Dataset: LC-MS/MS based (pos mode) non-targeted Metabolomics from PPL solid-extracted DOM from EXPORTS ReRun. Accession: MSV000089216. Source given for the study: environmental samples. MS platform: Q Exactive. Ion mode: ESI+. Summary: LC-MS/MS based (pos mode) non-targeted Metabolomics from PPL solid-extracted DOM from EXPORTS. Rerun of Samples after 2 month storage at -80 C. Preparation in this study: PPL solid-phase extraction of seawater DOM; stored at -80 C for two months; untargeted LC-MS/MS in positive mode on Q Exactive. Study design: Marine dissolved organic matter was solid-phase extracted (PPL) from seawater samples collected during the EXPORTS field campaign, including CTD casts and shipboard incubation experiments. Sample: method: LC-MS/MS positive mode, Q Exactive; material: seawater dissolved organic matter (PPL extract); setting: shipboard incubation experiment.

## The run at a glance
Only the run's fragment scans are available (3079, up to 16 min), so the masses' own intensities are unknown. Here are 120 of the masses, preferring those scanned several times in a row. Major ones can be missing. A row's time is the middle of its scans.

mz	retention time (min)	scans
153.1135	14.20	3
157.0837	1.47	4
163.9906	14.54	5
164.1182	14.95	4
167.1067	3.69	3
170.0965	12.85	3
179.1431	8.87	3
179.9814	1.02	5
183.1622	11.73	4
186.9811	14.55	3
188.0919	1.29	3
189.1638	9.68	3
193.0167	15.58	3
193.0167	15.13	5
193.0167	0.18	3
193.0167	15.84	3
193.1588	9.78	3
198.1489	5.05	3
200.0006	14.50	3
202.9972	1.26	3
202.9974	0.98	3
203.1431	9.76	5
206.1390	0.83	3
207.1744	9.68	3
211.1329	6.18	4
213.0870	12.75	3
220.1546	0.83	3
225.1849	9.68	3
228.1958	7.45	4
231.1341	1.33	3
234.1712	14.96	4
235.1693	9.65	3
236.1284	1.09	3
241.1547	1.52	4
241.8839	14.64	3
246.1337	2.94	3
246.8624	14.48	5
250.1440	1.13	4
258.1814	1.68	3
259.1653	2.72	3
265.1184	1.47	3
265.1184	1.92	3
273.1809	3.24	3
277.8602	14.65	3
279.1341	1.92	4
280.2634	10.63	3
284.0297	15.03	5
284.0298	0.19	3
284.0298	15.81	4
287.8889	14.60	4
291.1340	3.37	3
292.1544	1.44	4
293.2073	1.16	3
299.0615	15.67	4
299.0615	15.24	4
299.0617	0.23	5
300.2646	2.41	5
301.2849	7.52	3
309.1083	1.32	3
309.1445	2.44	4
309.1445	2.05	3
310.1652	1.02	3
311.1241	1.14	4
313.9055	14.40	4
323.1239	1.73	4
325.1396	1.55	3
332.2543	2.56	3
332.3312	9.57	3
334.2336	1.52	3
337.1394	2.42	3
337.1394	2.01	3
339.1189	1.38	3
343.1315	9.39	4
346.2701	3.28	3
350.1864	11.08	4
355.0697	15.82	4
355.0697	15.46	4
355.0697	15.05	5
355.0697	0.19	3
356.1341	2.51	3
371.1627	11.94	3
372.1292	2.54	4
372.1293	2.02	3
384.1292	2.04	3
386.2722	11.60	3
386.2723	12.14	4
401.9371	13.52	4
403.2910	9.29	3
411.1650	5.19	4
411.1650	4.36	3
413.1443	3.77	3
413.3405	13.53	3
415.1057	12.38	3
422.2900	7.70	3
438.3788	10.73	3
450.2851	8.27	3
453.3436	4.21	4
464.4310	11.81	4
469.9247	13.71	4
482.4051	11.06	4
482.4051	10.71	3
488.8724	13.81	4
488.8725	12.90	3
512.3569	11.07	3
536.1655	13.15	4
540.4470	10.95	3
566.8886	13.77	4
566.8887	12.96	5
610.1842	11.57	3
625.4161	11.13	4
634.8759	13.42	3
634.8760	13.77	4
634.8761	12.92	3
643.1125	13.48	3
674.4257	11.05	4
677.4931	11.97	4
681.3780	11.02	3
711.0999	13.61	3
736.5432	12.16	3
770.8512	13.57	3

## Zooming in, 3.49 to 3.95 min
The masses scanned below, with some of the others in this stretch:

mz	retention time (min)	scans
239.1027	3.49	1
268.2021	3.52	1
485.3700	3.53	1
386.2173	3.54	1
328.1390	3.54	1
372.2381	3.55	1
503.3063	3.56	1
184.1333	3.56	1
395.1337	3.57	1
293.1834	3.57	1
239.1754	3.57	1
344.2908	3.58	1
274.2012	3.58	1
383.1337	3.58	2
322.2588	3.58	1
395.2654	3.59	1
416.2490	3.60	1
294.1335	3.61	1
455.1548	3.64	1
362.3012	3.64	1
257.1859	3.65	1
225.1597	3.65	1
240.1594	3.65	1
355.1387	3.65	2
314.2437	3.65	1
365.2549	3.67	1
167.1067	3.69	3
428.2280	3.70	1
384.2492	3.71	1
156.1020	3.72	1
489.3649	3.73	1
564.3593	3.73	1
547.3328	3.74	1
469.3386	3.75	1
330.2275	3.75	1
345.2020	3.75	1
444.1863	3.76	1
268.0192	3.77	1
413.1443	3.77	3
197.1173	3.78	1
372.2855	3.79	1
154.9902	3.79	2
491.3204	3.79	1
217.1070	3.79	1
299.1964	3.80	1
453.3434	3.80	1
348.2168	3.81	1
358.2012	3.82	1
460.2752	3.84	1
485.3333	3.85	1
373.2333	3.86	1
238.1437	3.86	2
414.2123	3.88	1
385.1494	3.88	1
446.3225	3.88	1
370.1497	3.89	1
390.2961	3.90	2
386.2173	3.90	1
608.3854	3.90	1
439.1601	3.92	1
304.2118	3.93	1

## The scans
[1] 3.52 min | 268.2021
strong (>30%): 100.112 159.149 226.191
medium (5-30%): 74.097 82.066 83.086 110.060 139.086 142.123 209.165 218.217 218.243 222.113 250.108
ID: C14H26N3O2+; most likely C14H25N3O2 as [M+H]+. No structure assigned.
Peaks:
226.191 = C12H24N3O+ loss of C2H2O
209.165 = C12H21N2O+ loss of C2H5NO
159.149 = C8H19N2O+
142.123 = C8H16NO+
139.086 = C7H11N2O+
110.060 = C6H8NO+
100.112 = C6H14N+
83.086 = C6H11+
82.066 = C5H8N+
74.097 = C4H12N+

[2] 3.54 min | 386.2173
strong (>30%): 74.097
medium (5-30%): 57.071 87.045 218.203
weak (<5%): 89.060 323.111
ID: Ion formula probably C19H32NO7+. This scan alone may not settle the call.
Peaks:
218.203 = C16H26+•
89.060 = C4H9O2+
87.045 = C4H7O2+
57.071 = C4H9+

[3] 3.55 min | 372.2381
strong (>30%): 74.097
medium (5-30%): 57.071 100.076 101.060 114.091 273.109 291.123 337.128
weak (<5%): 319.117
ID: Ion formula probably C19H34NO6+.
Peaks:
114.091 = C6H12NO+
101.060 = C5H9O2+
100.076 = C5H10NO+
74.097 = C4H12N+
57.071 = C4H9+

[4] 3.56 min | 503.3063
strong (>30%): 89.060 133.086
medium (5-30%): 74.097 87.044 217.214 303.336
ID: [M+H]+ of C22H46O12, probably undecaethylene glycol, OCCOCCOCCOCCOCCOCCOCCOCCOCCOCCOCCO.
Structure candidates for C22H46O12 [M+H]+, most likely first:
undecaethylene glycol, OCCOCCOCCOCCOCCOCCOCCOCCOCCOCCOCCO, p=83%
other, p=17%
Peaks:
133.086 = C6H13O3+ (*CCOCCOCCO)
89.060 = C4H9O2+ (*CCOCCO)
87.044 = C4H7O2+

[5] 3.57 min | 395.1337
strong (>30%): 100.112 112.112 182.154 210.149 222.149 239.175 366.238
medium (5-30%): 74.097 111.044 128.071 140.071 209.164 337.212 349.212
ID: The ion is C19H23O9+. This scan alone may not settle the call. Much of the strong signal is not assigned to this ion.

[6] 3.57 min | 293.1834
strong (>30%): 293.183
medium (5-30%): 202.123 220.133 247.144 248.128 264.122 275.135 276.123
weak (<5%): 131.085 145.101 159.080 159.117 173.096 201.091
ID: Formula: undetermined. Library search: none.

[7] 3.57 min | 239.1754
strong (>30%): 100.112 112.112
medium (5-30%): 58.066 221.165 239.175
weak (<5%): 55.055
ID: The ion is C13H23N2O2+.
Peaks:
239.175 = C13H23N2O2+ (precursor)
221.165 = C13H21N2O+ loss of H2O
112.112 = C7H14N+
100.112 = C6H14N+
58.066 = C3H8N+
55.055 = C4H7+

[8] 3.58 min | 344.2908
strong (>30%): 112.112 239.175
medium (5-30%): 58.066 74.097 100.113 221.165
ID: Ion formula probably C18H38N3O3+. Another ion of the same compound would help confirm this.
Peaks:
112.112 = C7H14N+
100.113 = C6H14N+
74.097 = C4H12N+
58.066 = C3H8N+

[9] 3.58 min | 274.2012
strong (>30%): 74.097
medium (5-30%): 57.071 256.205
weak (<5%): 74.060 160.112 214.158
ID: The ion is C14H28NO4+. This scan alone may not settle the call.
Peaks:
160.112 = C11H14N+
74.097 = C4H12N+
74.060 = C3H8NO+
57.071 = C4H9+

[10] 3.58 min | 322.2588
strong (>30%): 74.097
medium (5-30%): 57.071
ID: Ion formula probably C16H36NO5+.
Peaks:
57.071 = C4H9+

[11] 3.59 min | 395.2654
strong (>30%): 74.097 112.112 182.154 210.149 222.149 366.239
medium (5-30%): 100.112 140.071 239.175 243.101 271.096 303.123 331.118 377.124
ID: Ion formula probably C20H35N4O4+.
Peaks:
366.239 = C19H32N3O4+ loss of CH3N
239.175 = C13H23N2O2+
222.149 = C13H20NO2+
210.149 = C12H20NO2+
182.154 = C11H20NO+
140.071 = C7H10NO2+
112.112 = C7H14N+
100.112 = C6H14N+
74.097 = C4H12N+

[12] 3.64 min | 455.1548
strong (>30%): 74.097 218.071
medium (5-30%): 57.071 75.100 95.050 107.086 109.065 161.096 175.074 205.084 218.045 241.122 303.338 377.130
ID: Fragments with one fitting formula: 109.065 C7H9O+, 107.086 C8H11+, 74.097 C4H12N+. Formula: undetermined. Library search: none.

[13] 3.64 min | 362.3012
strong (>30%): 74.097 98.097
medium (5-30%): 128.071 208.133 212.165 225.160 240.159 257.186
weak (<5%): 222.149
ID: Fragments with one fitting formula: 128.071 C6H10NO2+, 98.097 C6H12N+, 74.097 C4H12N+. Formula candidates: C18H40N3O4+, score 0.37. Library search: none.

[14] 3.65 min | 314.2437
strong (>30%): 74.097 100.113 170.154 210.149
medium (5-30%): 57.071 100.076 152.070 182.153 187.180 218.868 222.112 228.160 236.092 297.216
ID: C16H32N3O3+; most likely C16H31N3O3 as [M+H]+. No structure assigned.
Peaks:
228.160 = C12H22NO3+ loss of C4H10N2
210.149 = C12H20NO2+
170.154 = C10H20NO+
152.070 = C8H10NO2+
100.113 = C6H14N+
100.076 = C5H10NO+
74.097 = C4H12N+
57.071 = C4H9+

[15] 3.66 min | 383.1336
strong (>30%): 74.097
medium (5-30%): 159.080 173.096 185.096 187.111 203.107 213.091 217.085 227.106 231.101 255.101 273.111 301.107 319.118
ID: C18H23O9+; most likely C18H22O9 as [M+H]+. No structure assigned.
Peaks:
319.118 = C17H19O6+ loss of CH2O2 + H2O
301.107 = C17H17O5+
231.101 = C14H15O3+
213.091 = C14H13O2+
203.107 = C13H15O2+
187.111 = C13H15O+
185.096 = C13H13O+
173.096 = C12H13O+
159.080 = C11H11O+

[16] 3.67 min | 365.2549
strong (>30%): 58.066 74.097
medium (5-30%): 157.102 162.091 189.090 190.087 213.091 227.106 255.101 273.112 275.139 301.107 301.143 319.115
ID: Fragments with one fitting formula: 157.102 C12H13+, 74.097 C4H12N+. Formula: undetermined. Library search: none.

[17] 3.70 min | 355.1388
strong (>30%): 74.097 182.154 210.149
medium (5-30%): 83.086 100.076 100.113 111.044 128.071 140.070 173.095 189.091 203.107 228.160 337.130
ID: The ion is C17H23O8+. This scan alone may not settle the call. Much of the strong signal is not assigned to this ion.

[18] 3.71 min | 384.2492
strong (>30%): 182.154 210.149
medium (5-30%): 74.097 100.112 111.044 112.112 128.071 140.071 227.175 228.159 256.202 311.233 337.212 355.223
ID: Ion formula probably C19H34N3O5+.
Peaks:
355.223 = C18H31N2O5+ loss of CH3N
337.212 = C18H29N2O4+ loss of CH5NO
311.233 = C17H31N2O3+ loss of C2H3NO2
256.202 = C13H26N3O2+
228.159 = C12H22NO3+
227.175 = C12H23N2O2+
210.149 = C12H20NO2+
182.154 = C11H20NO+
140.071 = C7H10NO2+
128.071 = C6H10NO2+
112.112 = C7H14N+
111.044 = C6H7O2+
100.112 = C6H14N+
74.097 = C4H12N+

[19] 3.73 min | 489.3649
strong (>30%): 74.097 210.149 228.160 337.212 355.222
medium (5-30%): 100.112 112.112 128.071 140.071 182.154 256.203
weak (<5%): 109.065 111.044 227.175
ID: Fragments with one fitting formula: 140.071 C7H10NO2+, 128.071 C6H10NO2+, 112.112 C7H14N+, 100.112 C6H14N+, 74.097 C4H12N+. Formula: undetermined. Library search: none.

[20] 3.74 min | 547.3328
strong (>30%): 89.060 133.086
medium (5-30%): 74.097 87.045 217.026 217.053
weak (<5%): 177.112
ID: [M+H]+ of C24H50O13, probably dodecaethylene glycol, OCCOCCOCCOCCOCCOCCOCCOCCOCCOCCOCCOCCO.
Structure candidates for C24H50O13 [M+H]+, most likely first:
dodecaethylene glycol, OCCOCCOCCOCCOCCOCCOCCOCCOCCOCCOCCOCCO, p=82%
other, p=18%
Peaks:
133.086 = C6H13O3+ (*CCOCCOCCO)
89.060 = C4H9O2+ (*CCOCCO)
87.045 = C4H7O2+

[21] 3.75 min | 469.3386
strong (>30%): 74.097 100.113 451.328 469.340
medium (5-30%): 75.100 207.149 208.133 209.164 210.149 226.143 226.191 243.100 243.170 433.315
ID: C24H45N4O5+; most likely C24H44N4O5 as [M+H]+. No structure assigned. This scan alone may not settle the call.
Peaks:
469.340 = C24H45N4O5+ (precursor)
451.328 = C24H43N4O4+ loss of H2O
226.191 = C12H24N3O+
226.143 = C10H18N4O2+•
210.149 = C12H20NO2+
209.164 = C12H21N2O+
208.133 = C12H18NO2+
207.149 = C12H19N2O+
100.113 = C6H14N+
74.097 = C4H12N+

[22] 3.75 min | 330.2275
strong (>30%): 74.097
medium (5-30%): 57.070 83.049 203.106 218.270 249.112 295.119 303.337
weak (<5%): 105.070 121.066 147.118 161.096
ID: Formula candidates: C17H32NO5+, score 0.56. If right, neutral C17H31NO5, [M+H]+. If C17H32NO5+: fragment formulas: 161.096 C11H13O+, 121.066 C8H9O+, 105.070 C8H9+, 83.049 C5H7O+, 74.097 C4H12N+, 57.070 C4H9+. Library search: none.

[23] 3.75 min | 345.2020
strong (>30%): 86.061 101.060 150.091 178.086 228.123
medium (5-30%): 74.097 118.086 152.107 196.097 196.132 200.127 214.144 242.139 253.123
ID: C16H29N2O6+; most likely C16H28N2O6 as [M+H]+. No structure assigned.
Structure candidates for C16H28N2O6 [M+H]+, most likely first:
O=C(O)CCCNC(=O)CCCCCCC(=O)NCCCC(=O)O, p=24%
COC(=O)CCCNC(=O)CCCCC(=O)NCCCC(=O)OC (in silico), p=5%
CC(C)C(NC(=O)CCCCC(=O)NC(C(=O)O)C(C)C)C(=O)O, p=3%
other, p=68%
Peaks:
242.139 = C12H20NO4+
228.123 = C11H18NO4+
214.144 = C11H20NO3+
196.097 = C10H14NO3+
178.086 = C10H12NO2+
152.107 = C9H14NO+
150.091 = C9H12NO+
118.086 = C5H12NO2+
101.060 = C5H9O2+
86.061 = C4H8NO+
74.097 = C4H12N+

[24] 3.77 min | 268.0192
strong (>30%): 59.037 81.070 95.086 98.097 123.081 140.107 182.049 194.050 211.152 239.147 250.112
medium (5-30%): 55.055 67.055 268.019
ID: Formula candidates: C12H11ClNO2S+, score 0.68. If right, neutral C12H10ClNO2S, [M+H]+. If C12H11ClNO2S+: fragments: 81.070 C6H9+, 67.055 C5H7+, 55.055 C4H7+. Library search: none.

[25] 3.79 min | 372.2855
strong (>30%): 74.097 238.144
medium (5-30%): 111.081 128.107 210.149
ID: Ion formula probably C19H38N3O4+. This scan alone may not settle the call. Much of the strong signal is not assigned to this ion.

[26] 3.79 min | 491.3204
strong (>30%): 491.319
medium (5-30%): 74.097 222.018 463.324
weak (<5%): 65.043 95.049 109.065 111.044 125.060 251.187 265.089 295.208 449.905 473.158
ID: Comes out with scan 21, and together they fit one molecule, C24H44N4O5, as [M+H]+ there and [M+Na]+ here. That would make the ion C24H44N4NaO5+.
Peaks:
491.319 = C24H44N4NaO5+ (precursor)
251.187 = C13H23N4O+
125.060 = C7H9O2+
111.044 = C6H7O2+
109.065 = C7H9O+
95.049 = C6H7O+
74.097 = C4H12N+

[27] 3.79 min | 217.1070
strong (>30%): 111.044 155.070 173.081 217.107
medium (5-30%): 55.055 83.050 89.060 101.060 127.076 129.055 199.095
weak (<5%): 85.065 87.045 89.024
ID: [M+H]+ of C10H16O5; best candidate, uncertain: Lactone G (AA-DEG), O=C1CCCCC(=O)OCCOCCO1.
Structure candidates for C10H16O5 [M+H]+, most likely first:
Lactone G (AA-DEG), O=C1CCCCC(=O)OCCOCCO1, p=52%
other, p=48%
Peaks:
217.107 = C10H17O5+ (precursor)
173.081 = C8H13O4+ loss of C2H4O
155.070 = C8H11O3+ loss of C2H6O2
129.055 = C6H9O3+ loss of C4H8O2
127.076 = C7H11O2+ loss of C3H6O3
111.044 = C6H7O2+
101.060 = C5H9O2+
89.060 = C4H9O2+
89.024 = C3H5O3+
87.045 = C4H7O2+
85.065 = C5H9O+
83.050 = C5H7O+
55.055 = C4H7+

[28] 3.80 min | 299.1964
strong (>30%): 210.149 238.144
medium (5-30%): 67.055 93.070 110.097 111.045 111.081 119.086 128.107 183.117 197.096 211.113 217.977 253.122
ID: C15H27N2O4+; most likely C15H26N2O4 as [M+H]+. No structure assigned. This scan alone may not settle the call.
Peaks:
238.144 = C13H20NO3+ loss of C2H7NO
210.149 = C12H20NO2+ loss of C3H7NO2
183.117 = C14H15+
128.107 = C7H14NO+
119.086 = C9H11+
111.081 = C7H11O+
111.045 = C6H7O2+
110.097 = C7H12N+
93.070 = C7H9+
67.055 = C5H7+

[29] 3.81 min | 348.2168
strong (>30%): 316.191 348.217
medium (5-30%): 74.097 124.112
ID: C20H30NO4+; most likely C20H29NO4 as [M+H]+. No structure assigned.
Peaks:
348.217 = C20H30NO4+ (precursor)
316.191 = C19H26NO3+ loss of CH4O
124.112 = C8H14N+
74.097 = C4H12N+

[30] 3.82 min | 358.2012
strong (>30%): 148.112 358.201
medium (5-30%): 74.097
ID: Ion formula probably C21H28NO4+.
Peaks:
358.201 = C21H28NO4+ (precursor)
148.112 = C10H14N+
74.097 = C4H12N+

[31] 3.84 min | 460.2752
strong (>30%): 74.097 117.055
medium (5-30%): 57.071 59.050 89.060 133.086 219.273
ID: Ion formula probably C19H42NO11+. Likely class: Carboxylic acids and derivatives.
Peaks:
133.086 = C6H13O3+
117.055 = C5H9O3+
89.060 = C4H9O2+
59.050 = C3H7O+
57.071 = C4H9+

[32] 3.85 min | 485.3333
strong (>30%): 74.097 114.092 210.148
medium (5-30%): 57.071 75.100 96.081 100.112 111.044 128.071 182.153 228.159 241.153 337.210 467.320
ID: C24H45N4O6+; most likely C24H44N4O6 as [M+H]+. No structure assigned. This scan alone may not settle the call.
Peaks:
210.148 = C10H18N4O+•
128.071 = C6H10NO2+
114.092 = C6H12NO+
111.044 = C6H7O2+
100.112 = C6H14N+
96.081 = C6H10N+
74.097 = C4H12N+
57.071 = C4H9+

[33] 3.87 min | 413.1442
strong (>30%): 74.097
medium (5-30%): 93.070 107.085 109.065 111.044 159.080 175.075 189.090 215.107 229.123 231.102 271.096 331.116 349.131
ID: Ion formula probably C19H25O10+. Much of the strong signal is not assigned to this ion.

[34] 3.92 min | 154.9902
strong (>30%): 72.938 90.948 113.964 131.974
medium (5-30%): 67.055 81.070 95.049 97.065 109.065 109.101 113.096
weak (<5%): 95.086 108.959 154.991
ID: Reads as inorganic or metal-containing ion.

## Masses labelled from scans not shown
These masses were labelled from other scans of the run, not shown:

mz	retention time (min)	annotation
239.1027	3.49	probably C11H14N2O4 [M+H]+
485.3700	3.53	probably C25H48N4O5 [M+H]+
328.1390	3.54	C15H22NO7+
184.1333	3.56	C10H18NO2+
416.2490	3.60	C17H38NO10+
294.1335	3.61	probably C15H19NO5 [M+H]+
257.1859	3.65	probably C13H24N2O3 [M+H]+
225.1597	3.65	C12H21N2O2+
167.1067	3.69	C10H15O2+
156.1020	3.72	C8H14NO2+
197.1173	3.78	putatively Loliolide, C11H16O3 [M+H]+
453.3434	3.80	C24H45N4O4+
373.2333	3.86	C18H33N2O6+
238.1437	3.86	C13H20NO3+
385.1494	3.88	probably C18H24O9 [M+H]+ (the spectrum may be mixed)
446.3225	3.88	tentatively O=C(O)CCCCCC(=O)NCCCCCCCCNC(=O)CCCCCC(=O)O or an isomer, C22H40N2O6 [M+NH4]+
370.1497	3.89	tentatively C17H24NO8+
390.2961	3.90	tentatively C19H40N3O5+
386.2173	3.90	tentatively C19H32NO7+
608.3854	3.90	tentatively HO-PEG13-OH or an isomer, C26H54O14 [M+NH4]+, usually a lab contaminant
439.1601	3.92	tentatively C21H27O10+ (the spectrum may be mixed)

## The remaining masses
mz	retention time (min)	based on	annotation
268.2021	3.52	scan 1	probably C14H25N3O2 [M+H]+
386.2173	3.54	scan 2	tentatively C19H32NO7+
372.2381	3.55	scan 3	tentatively C19H34NO6+
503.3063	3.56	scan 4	likely undecaethylene glycol, C22H46O12 [M+H]+, usually a lab contaminant
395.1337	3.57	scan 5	probably C19H23O9+ (the spectrum may be mixed)
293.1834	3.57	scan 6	not assigned
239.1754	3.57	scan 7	C13H23N2O2+
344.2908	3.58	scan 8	tentatively C18H38N3O3+
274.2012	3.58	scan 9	probably C14H28NO4+
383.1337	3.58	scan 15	probably C18H22O9 [M+H]+
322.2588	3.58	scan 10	tentatively C16H36NO5+
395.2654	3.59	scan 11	tentatively C20H35N4O4+
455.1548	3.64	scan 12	not assigned
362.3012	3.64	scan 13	not assigned
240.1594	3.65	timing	probably [M+H-NH3]+ of the molecule that gives 257.1859 (C13H24N2O3)
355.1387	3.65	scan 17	probably C17H23O8+ (the spectrum may be mixed)
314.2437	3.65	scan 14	probably C16H31N3O3 [M+H]+
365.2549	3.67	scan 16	not assigned
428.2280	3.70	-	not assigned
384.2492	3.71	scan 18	tentatively C19H34N3O5+
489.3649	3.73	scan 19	not assigned
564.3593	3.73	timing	probably [M+NH4]+ of the molecule that gives 547.3328 (likely dodecaethylene glycol), usually a lab contaminant
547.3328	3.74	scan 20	likely dodecaethylene glycol, C24H50O13 [M+H]+, usually a lab contaminant
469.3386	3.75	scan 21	probably C24H44N4O5 [M+H]+
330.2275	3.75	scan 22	not assigned
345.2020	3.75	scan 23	probably C16H28N2O6 [M+H]+
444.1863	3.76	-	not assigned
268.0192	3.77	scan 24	not assigned
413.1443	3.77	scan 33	tentatively C19H25O10+ (the spectrum may be mixed)
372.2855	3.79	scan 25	tentatively C19H38N3O4+ (the spectrum may be mixed)
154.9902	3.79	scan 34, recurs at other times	probably an inorganic or metal-containing ion (perhaps background, or a peak's tail)
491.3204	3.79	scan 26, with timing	probably [M+Na]+ of the molecule that gives 469.3386 (C24H44N4O5)
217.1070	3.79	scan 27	tentatively Lactone G (AA-DEG), C10H16O5 [M+H]+, usually a lab contaminant
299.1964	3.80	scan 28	probably C15H26N2O4 [M+H]+
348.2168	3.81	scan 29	probably C20H29NO4 [M+H]+
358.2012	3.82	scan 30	tentatively C21H28NO4+
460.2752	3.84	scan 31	tentatively C19H42NO11+
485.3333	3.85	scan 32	probably C24H44N4O6 [M+H]+
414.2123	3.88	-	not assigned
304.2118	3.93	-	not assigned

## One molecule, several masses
- At 3.65 min, 2 masses probably come from one molecule, C13H24N2O3: 257.1859 [M+H]+ and 240.1594 [M+H-NH3]+.
- At 3.74 min, 2 masses probably come from one molecule, likely dodecaethylene glycol (C24H50O13), usually a lab contaminant: 547.3328 [M+H]+ and 564.3593 [M+NH4]+.
- At 3.75 min, 2 masses probably come from one molecule, C24H44N4O5: 469.3386 [M+H]+ and 491.3204 [M+Na]+.